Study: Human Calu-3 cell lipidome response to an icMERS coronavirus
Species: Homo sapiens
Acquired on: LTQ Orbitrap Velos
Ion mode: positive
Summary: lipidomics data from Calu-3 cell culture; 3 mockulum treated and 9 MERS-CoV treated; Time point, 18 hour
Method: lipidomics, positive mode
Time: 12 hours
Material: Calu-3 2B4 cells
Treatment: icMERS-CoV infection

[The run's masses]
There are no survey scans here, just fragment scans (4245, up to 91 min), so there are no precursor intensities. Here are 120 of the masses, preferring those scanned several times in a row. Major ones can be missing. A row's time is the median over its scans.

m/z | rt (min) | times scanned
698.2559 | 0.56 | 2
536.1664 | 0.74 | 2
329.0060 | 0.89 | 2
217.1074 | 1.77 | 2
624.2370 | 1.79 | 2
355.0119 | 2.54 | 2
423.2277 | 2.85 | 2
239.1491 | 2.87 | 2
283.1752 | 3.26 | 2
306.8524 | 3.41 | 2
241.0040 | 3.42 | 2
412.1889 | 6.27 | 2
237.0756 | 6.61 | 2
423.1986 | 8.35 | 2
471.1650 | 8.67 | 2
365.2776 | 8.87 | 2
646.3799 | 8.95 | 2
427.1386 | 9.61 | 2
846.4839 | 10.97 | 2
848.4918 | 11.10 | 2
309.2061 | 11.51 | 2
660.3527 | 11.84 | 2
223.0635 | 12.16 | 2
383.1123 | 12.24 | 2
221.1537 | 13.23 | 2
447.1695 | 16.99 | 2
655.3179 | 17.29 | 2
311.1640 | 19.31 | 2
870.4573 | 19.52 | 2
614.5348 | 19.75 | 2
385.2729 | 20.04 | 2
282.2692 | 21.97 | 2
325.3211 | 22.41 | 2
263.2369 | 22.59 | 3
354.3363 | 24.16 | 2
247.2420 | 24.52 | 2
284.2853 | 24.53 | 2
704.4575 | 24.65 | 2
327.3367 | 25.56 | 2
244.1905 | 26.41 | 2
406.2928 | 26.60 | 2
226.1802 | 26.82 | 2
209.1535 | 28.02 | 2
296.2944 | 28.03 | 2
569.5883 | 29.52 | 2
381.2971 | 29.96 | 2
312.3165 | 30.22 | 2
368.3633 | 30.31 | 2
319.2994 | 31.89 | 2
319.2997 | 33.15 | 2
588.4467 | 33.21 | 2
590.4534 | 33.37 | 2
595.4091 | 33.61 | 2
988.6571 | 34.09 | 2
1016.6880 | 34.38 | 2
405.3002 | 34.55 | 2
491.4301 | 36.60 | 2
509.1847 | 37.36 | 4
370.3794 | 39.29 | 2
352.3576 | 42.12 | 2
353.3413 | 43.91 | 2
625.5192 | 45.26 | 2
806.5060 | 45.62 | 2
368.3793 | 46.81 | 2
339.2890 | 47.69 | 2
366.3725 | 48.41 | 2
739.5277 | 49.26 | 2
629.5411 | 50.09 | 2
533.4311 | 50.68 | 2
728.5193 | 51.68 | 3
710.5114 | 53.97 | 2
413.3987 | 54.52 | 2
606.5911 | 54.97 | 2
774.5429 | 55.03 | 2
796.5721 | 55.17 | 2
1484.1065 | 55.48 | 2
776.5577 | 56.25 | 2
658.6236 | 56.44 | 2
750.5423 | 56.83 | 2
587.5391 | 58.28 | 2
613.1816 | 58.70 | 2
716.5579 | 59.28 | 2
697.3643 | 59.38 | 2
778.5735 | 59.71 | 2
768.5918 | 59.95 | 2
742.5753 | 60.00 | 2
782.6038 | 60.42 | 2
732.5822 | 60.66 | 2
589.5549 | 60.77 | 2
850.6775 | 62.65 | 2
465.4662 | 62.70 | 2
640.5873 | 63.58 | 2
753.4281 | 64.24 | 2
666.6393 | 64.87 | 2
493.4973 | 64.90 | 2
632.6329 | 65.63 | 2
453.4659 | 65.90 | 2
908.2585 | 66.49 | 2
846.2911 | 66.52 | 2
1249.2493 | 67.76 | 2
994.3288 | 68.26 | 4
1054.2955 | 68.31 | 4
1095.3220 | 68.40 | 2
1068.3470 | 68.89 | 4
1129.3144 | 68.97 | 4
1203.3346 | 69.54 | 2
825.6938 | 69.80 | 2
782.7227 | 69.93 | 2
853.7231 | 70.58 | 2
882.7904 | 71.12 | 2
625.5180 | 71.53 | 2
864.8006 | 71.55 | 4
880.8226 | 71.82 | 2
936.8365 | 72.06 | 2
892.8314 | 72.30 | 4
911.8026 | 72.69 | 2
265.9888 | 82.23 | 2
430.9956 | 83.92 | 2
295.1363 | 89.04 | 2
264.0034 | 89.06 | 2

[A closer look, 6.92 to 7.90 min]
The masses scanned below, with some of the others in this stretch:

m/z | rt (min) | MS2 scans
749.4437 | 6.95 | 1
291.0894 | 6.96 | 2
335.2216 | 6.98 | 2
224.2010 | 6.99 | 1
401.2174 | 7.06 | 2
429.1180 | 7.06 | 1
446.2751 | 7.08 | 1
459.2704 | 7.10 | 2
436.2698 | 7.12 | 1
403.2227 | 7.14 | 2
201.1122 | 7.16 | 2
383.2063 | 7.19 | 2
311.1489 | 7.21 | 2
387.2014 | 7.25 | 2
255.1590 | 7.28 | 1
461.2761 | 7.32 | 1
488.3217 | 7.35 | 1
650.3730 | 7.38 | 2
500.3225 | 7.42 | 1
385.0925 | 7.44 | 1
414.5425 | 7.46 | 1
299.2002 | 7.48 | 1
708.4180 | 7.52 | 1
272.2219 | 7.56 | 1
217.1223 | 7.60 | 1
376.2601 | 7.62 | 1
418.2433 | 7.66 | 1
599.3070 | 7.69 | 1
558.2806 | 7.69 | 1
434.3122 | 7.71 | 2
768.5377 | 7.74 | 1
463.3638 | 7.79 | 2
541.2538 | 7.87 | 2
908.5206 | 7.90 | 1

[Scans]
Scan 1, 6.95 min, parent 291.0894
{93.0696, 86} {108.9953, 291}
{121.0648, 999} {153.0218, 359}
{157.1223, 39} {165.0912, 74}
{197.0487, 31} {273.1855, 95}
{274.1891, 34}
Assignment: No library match. Candidate ion formulas, none certain: C12H19O6S+ 0.75; C14H16N2O3P+ 0.25. If right, neutral C12H18O6S, [M+H]+. Assuming C12H19O6S+: fragment formulas: 165.0912 C10H13O2+, 153.0218 C4H9O4S+, 121.0648 C8H9O+, 108.9953 C2H5O3S+, 93.0696 C7H9+.

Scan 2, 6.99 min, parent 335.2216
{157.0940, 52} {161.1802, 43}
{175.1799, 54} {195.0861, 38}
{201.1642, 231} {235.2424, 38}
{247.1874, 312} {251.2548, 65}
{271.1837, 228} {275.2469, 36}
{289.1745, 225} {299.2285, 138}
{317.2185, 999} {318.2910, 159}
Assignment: Best ion formula, uncertain: C20H31O4+. Much of the strong signal is not assigned to this ion.

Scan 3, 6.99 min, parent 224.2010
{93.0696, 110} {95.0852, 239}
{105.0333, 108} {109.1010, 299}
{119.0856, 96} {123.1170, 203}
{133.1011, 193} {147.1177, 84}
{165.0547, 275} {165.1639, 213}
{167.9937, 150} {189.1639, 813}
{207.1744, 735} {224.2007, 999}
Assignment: The ion is C14H26NO+.
Fragment ions:
  93.0696 C7H9+ (loss of C7H17NO)
  95.0852 C7H11+ (loss of C7H15NO)
  109.1010 C8H13+ (loss of C6H13NO)
  119.0856 C9H11+
  123.1170 C9H15+ (loss of C5H11NO)
  147.1177 C11H15+
  165.1639 C12H21+ (loss of C2H5NO)
  189.1639 C14H21+ (loss of H2O + NH3)
  207.1744 C14H23O+ (loss of NH3)
  224.2007 C14H26NO+ precursor

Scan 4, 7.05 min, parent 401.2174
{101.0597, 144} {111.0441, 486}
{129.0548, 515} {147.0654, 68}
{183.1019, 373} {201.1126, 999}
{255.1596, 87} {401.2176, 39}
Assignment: The ion is C20H33O8+. Class: Carboxylic acids and derivatives.
Fragment ions:
  101.0597 C5H9O2+
  111.0441 C6H7O2+
  129.0548 C6H9O3+
  147.0654 C6H11O4+
  183.1019 C10H15O3+
  201.1126 C10H17O4+
  255.1596 C14H23O4+ (loss of C6H10O4)
  401.2176 C20H33O8+ precursor

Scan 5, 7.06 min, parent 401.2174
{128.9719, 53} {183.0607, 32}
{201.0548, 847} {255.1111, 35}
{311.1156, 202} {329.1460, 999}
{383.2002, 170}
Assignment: The ion is C20H33O8+. A better scan would help confirm this. Much of the strong signal is not assigned to this ion.

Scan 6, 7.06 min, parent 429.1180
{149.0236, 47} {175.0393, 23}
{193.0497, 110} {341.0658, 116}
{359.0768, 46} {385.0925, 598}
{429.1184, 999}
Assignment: C22H21O9+; most likely C22H20O9 as [M+H]+. No structure assigned. Class: Carboxylic acids and derivatives.
Ranked candidates for C22H20O9 [M+H]+:
  O=C1OCCOCCOC(=O)c2cccc(c2)C(=O)OCCOC(=O)c2cccc1c2 (0.27)
  O=C1OCCOCCOC(=O)c2ccc(cc2)C(=O)OCCOC(=O)c2ccc1cc2 (0.27)
  none of these (0.46)
Fragment ions:
  149.0236 C8H5O3+
  193.0497 C10H9O4+
  341.0658 C18H13O7+ (loss of C4H8O2)
  359.0768 C18H15O8+ (loss of C4H6O)
  385.0925 C20H17O8+ (loss of C2H4O)
  429.1184 C22H21O9+ precursor

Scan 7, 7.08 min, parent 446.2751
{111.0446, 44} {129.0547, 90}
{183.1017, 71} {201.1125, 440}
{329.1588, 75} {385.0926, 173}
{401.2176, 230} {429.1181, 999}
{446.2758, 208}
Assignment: C22H40NO8+; most likely C22H36O8 as [M+NH4]+. No structure assigned. Much of the strong signal is not assigned to this ion.

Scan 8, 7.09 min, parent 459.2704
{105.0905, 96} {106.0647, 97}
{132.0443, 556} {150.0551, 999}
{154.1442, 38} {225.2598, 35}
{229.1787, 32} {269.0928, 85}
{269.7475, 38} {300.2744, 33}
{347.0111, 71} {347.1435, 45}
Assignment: Best ion formula, uncertain: C22H39N2O8+. Another ion of the same compound would help confirm this.
Fragment ions:
  105.0905 C5H13O2+
  106.0647 C7H8N+
  132.0443 C8H6NO+
  150.0551 C8H8NO2+

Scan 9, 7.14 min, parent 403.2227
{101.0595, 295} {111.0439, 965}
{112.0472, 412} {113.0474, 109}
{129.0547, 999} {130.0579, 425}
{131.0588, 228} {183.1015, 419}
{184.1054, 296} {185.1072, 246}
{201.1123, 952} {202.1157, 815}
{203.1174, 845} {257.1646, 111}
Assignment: Reads as magnesium adduct ion (MgC16H35N4O4S+).

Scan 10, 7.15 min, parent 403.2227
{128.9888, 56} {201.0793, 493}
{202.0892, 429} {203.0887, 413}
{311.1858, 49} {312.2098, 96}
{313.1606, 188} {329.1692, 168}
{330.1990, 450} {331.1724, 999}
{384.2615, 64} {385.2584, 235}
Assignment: Best ion formula, uncertain: C22H31N2O5+. Much of the strong signal is not assigned to this ion.

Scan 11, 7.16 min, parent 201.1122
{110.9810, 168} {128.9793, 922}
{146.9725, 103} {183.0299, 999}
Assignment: The ion is C10H17O4+. A better scan would help confirm this. Much of the strong signal is not assigned to this ion.

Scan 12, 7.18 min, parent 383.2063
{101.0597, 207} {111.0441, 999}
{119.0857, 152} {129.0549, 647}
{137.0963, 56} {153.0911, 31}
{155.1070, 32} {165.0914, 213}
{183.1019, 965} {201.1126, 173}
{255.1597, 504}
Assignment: Best ion formula, uncertain: C20H31O7+.
Fragment ions:
  101.0597 C5H9O2+
  111.0441 C6H7O2+
  119.0857 C9H11+
  129.0549 C6H9O3+
  137.0963 C9H13O+
  165.0914 C10H13O2+
  183.1019 C10H15O3+
  201.1126 C10H17O4+ (loss of C10H14O3)
  255.1597 C14H23O4+ (loss of C6H8O3)

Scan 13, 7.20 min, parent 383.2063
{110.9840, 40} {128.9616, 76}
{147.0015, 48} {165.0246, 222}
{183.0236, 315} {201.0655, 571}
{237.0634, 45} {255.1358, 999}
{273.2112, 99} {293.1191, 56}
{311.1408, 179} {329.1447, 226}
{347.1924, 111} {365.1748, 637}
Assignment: Best ion formula, uncertain: C20H31O7+. A better scan would help confirm this. Much of the strong signal is not assigned to this ion.

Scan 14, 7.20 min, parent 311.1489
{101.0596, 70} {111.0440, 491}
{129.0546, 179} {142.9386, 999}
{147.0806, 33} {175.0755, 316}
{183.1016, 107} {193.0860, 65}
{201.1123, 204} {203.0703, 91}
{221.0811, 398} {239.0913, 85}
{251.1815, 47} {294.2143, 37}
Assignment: Best ion formula, uncertain: C16H23O6+.
Fragment ions:
  101.0596 C5H9O2+
  111.0440 C6H7O2+
  129.0546 C6H9O3+ (loss of C10H14O3)
  175.0755 C11H11O2+ (loss of C5H12O4)
  183.1016 C10H15O3+ (loss of C6H8O3)
  193.0860 C11H13O3+ (loss of C5H10O3)
  201.1123 C10H17O4+ (loss of C6H6O2)
  221.0811 C12H13O4+ (loss of C4H10O2)
  239.0913 C12H15O5+ (loss of C4H8O)

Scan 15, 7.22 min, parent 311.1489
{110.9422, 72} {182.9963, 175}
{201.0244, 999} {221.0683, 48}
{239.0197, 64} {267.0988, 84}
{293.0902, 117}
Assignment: Best ion formula, uncertain: C16H23O6+. A better scan would help confirm this. Much of the strong signal is not assigned to this ion.

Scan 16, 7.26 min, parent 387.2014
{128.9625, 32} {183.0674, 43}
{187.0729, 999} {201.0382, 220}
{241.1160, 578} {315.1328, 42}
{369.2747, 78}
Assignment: The ion is C19H31O8+. A better scan would help confirm this. Much of the strong signal is not assigned to this ion.

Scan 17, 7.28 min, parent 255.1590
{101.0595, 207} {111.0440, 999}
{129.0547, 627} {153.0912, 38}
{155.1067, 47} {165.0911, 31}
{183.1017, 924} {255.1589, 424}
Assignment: Best ion formula, uncertain: C14H23O4+.
Fragment ions:
  101.0595 C5H9O2+ (loss of C9H14O2)
  111.0440 C6H7O2+ (loss of C8H16O2)
  129.0547 C6H9O3+ (loss of C8H14O)
  155.1067 C9H15O2+ (loss of C5H8O2)
  183.1017 C10H15O3+ (loss of C4H8O)
  255.1589 C14H23O4+ precursor

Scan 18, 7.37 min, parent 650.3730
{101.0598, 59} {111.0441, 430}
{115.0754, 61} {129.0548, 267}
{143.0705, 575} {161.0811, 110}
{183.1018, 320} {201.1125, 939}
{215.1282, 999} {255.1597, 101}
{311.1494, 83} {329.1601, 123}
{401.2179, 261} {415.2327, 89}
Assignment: C31H56NO13+; most likely C31H52O13 as [M+NH4]+. No structure assigned.
Fragment ions:
  101.0598 C5H9O2+
  111.0441 C6H7O2+
  115.0754 C6H11O2+
  129.0548 C6H9O3+
  143.0705 C7H11O3+
  161.0811 C7H13O4+
  183.1018 C10H15O3+
  201.1125 C10H17O4+
  215.1282 C11H19O4+
  255.1597 C14H23O4+
  311.1494 C16H23O6+
  329.1601 C16H25O7+
  401.2179 C20H33O8+
  415.2327 C21H35O8+

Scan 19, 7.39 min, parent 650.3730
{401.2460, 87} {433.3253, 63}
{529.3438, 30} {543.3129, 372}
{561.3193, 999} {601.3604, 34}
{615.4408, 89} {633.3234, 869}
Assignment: The ion is C31H56NO13+. A better scan would help confirm this.

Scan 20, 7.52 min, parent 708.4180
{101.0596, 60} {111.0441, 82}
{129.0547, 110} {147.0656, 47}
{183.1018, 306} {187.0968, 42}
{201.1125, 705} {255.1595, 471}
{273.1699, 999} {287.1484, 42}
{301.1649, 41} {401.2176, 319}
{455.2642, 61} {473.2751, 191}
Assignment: C34H62NO14+; most likely C34H58O14 as [M+NH4]+. No structure assigned.
Fragment ions:
  101.0596 C5H9O2+
  111.0441 C6H7O2+
  129.0547 C6H9O3+
  147.0656 C6H11O4+
  183.1018 C10H15O3+
  187.0968 C9H15O4+
  201.1125 C10H17O4+
  255.1595 C14H23O4+
  273.1699 C14H25O5+
  287.1484 C14H23O6+
  301.1649 C15H25O6+
  401.2176 C20H33O8+
  455.2642 C24H39O8+
  473.2751 C24H41O9+

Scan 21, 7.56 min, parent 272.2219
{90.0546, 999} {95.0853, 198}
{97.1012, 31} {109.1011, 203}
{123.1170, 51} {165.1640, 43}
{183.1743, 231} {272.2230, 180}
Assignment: Likely 2-(dodecanoylamino)propanoic acid, CCCCCCCCCCCC(=O)NC(C)C(=O)O or a close isomer (C15H29NO3, [M+H]+). Class: Carboxylic acids and derivatives.
Ranked candidates for C15H29NO3 [M+H]+:
  2-(dodecanoylamino)propanoic acid, CCCCCCCCCCCC(=O)NC(C)C(=O)O (0.20)
  N-Dodecanoyl-N-methylglycine, CCCCCCCCCCCC(=O)N(C)CC(=O)O (0.17)
  none of these (0.63)
Fragment ions:
  90.0546 C3H8NO2+ (loss of C12H22O)
  95.0853 C7H11+ (loss of C8H19NO3)
  109.1011 C8H13+ (loss of C7H17NO3)
  123.1170 C9H15+ (loss of C6H15NO3)
  165.1640 C12H21+ (loss of C3H9NO3)
  183.1743 C12H23O+ (loss of C3H7NO2)
  272.2230 C15H30NO3+ precursor

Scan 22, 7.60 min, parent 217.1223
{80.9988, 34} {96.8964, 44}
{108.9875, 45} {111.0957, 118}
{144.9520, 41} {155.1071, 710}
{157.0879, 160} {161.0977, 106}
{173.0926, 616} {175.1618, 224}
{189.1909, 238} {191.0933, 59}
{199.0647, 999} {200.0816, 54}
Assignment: Best ion formula, uncertain: C14H17O2+. A better scan would help confirm this. Much of the strong signal is not assigned to this ion.

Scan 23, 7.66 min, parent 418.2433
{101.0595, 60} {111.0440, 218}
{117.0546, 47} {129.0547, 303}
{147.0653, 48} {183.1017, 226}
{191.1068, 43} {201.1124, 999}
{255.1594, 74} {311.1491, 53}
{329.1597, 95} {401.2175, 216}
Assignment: Level 3: C20H32O8 | [M+NH4]+ | (AA-BD)2 cylic or isomer | O=C1CCCCC(=O)OCCCCOC(=O)CCCCC(=O)OCCCCO1.
Fragment ions:
  101.0595 C5H9O2+
  111.0440 C6H7O2+
  129.0547 C6H9O3+
  147.0653 C6H11O4+
  183.1017 C10H15O3+
  201.1124 C10H17O4+
  255.1594 C14H23O4+ (loss of C6H13NO4)
  401.2175 C20H33O8+ (loss of NH3)

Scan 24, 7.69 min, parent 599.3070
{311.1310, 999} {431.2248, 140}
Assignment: Best ion formula, uncertain: C31H43N4O8+. Another ion of the same compound would help confirm this.
Fragment ions:
  311.1310 C22H17NO+•
  431.2248 C19H33N3O8+•

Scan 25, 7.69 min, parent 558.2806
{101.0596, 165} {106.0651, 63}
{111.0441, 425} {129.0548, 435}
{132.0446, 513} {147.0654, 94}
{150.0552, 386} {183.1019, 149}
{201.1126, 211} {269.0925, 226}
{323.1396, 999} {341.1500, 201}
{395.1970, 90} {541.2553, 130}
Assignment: C29H40N3O8+; most likely C29H36N2O8 as [M+NH4]+. No structure assigned.
Fragment ions:
  101.0596 C5H9O2+
  106.0651 C7H8N+
  111.0441 C6H7O2+
  129.0548 C6H9O3+
  132.0446 C8H6NO+
  147.0654 C6H11O4+
  150.0552 C8H8NO2+
  183.1019 C10H15O3+
  201.1126 C10H17O4+
  269.0925 C15H13N2O3+
  323.1396 C19H19N2O3+
  341.1500 C19H21N2O4+
  395.1970 C23H27N2O4+ (loss of C6H13NO4)
  541.2553 C29H37N2O8+ (loss of NH3)

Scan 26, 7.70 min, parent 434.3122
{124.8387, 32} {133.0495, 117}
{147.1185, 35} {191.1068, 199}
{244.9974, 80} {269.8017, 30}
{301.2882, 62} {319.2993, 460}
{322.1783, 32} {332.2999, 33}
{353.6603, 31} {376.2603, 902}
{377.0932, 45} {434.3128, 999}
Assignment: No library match. No formula scored well.

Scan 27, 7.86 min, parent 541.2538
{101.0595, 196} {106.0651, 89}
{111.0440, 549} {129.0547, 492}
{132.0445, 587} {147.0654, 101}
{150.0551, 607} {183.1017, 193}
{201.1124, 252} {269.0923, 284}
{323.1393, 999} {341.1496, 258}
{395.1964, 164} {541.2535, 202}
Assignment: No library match. Candidate ion formulas, none certain: C29H37N2O8+ 0.73. If right, neutral C29H36N2O8, [M+H]+. Assuming C29H37N2O8+: assigned product ions: 395.1964 C23H27N2O4+, 341.1496 C19H21N2O4+, 323.1393 C19H19N2O3+, 269.0923 C15H13N2O3+, 201.1124 C10H17O4+, 183.1017 C10H15O3+, 150.0551 C8H8NO2+, 147.0654 C6H11O4+, 132.0445 C8H6NO+, 129.0547 C6H9O3+, 111.0440 C6H7O2+, 106.0651 C7H8N+, 101.0595 C5H9O2+. Losses from the precursor: C6H10O4 to 395.1964.

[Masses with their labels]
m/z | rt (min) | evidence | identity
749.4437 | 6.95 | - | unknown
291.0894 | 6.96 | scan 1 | unknown
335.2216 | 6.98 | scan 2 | tentatively C20H31O4+ (the spectrum may be mixed)
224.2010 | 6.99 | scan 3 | C14H26NO+
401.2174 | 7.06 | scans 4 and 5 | C20H33O8+
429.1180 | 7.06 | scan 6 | probably C22H20O9 [M+H]+
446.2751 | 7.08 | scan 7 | probably C22H36O8 [M+NH4]+ (the spectrum may be mixed)
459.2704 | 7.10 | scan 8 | tentatively C22H39N2O8+
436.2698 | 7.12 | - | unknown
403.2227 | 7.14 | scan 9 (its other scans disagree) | probably a magnesium adduct ion
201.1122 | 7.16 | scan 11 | probably C10H17O4+ (the spectrum may be mixed)
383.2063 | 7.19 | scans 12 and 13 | tentatively C20H31O7+
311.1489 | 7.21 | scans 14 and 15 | tentatively C16H23O6+
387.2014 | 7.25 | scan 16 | probably C19H31O8+ (the spectrum may be mixed)
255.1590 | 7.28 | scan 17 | tentatively C14H23O4+
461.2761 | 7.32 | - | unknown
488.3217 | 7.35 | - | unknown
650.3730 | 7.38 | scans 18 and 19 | probably C31H52O13 [M+NH4]+
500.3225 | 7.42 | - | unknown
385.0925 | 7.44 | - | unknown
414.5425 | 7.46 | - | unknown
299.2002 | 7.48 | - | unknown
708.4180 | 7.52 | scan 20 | probably C34H58O14 [M+NH4]+
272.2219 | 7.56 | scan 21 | likely 2-(dodecanoylamino)propanoic acid or an isomer, C15H29NO3 [M+H]+
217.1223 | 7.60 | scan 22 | tentatively C14H17O2+ (the spectrum may be mixed)
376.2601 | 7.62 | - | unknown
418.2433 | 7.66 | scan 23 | tentatively (AA-BD)2 cylic or an isomer, C20H32O8 [M+NH4]+, usually a lab contaminant
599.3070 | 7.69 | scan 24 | tentatively C31H43N4O8+
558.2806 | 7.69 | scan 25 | probably C29H36N2O8 [M+NH4]+
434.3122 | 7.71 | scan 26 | unknown
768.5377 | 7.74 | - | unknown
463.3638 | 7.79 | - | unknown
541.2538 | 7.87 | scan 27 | unknown
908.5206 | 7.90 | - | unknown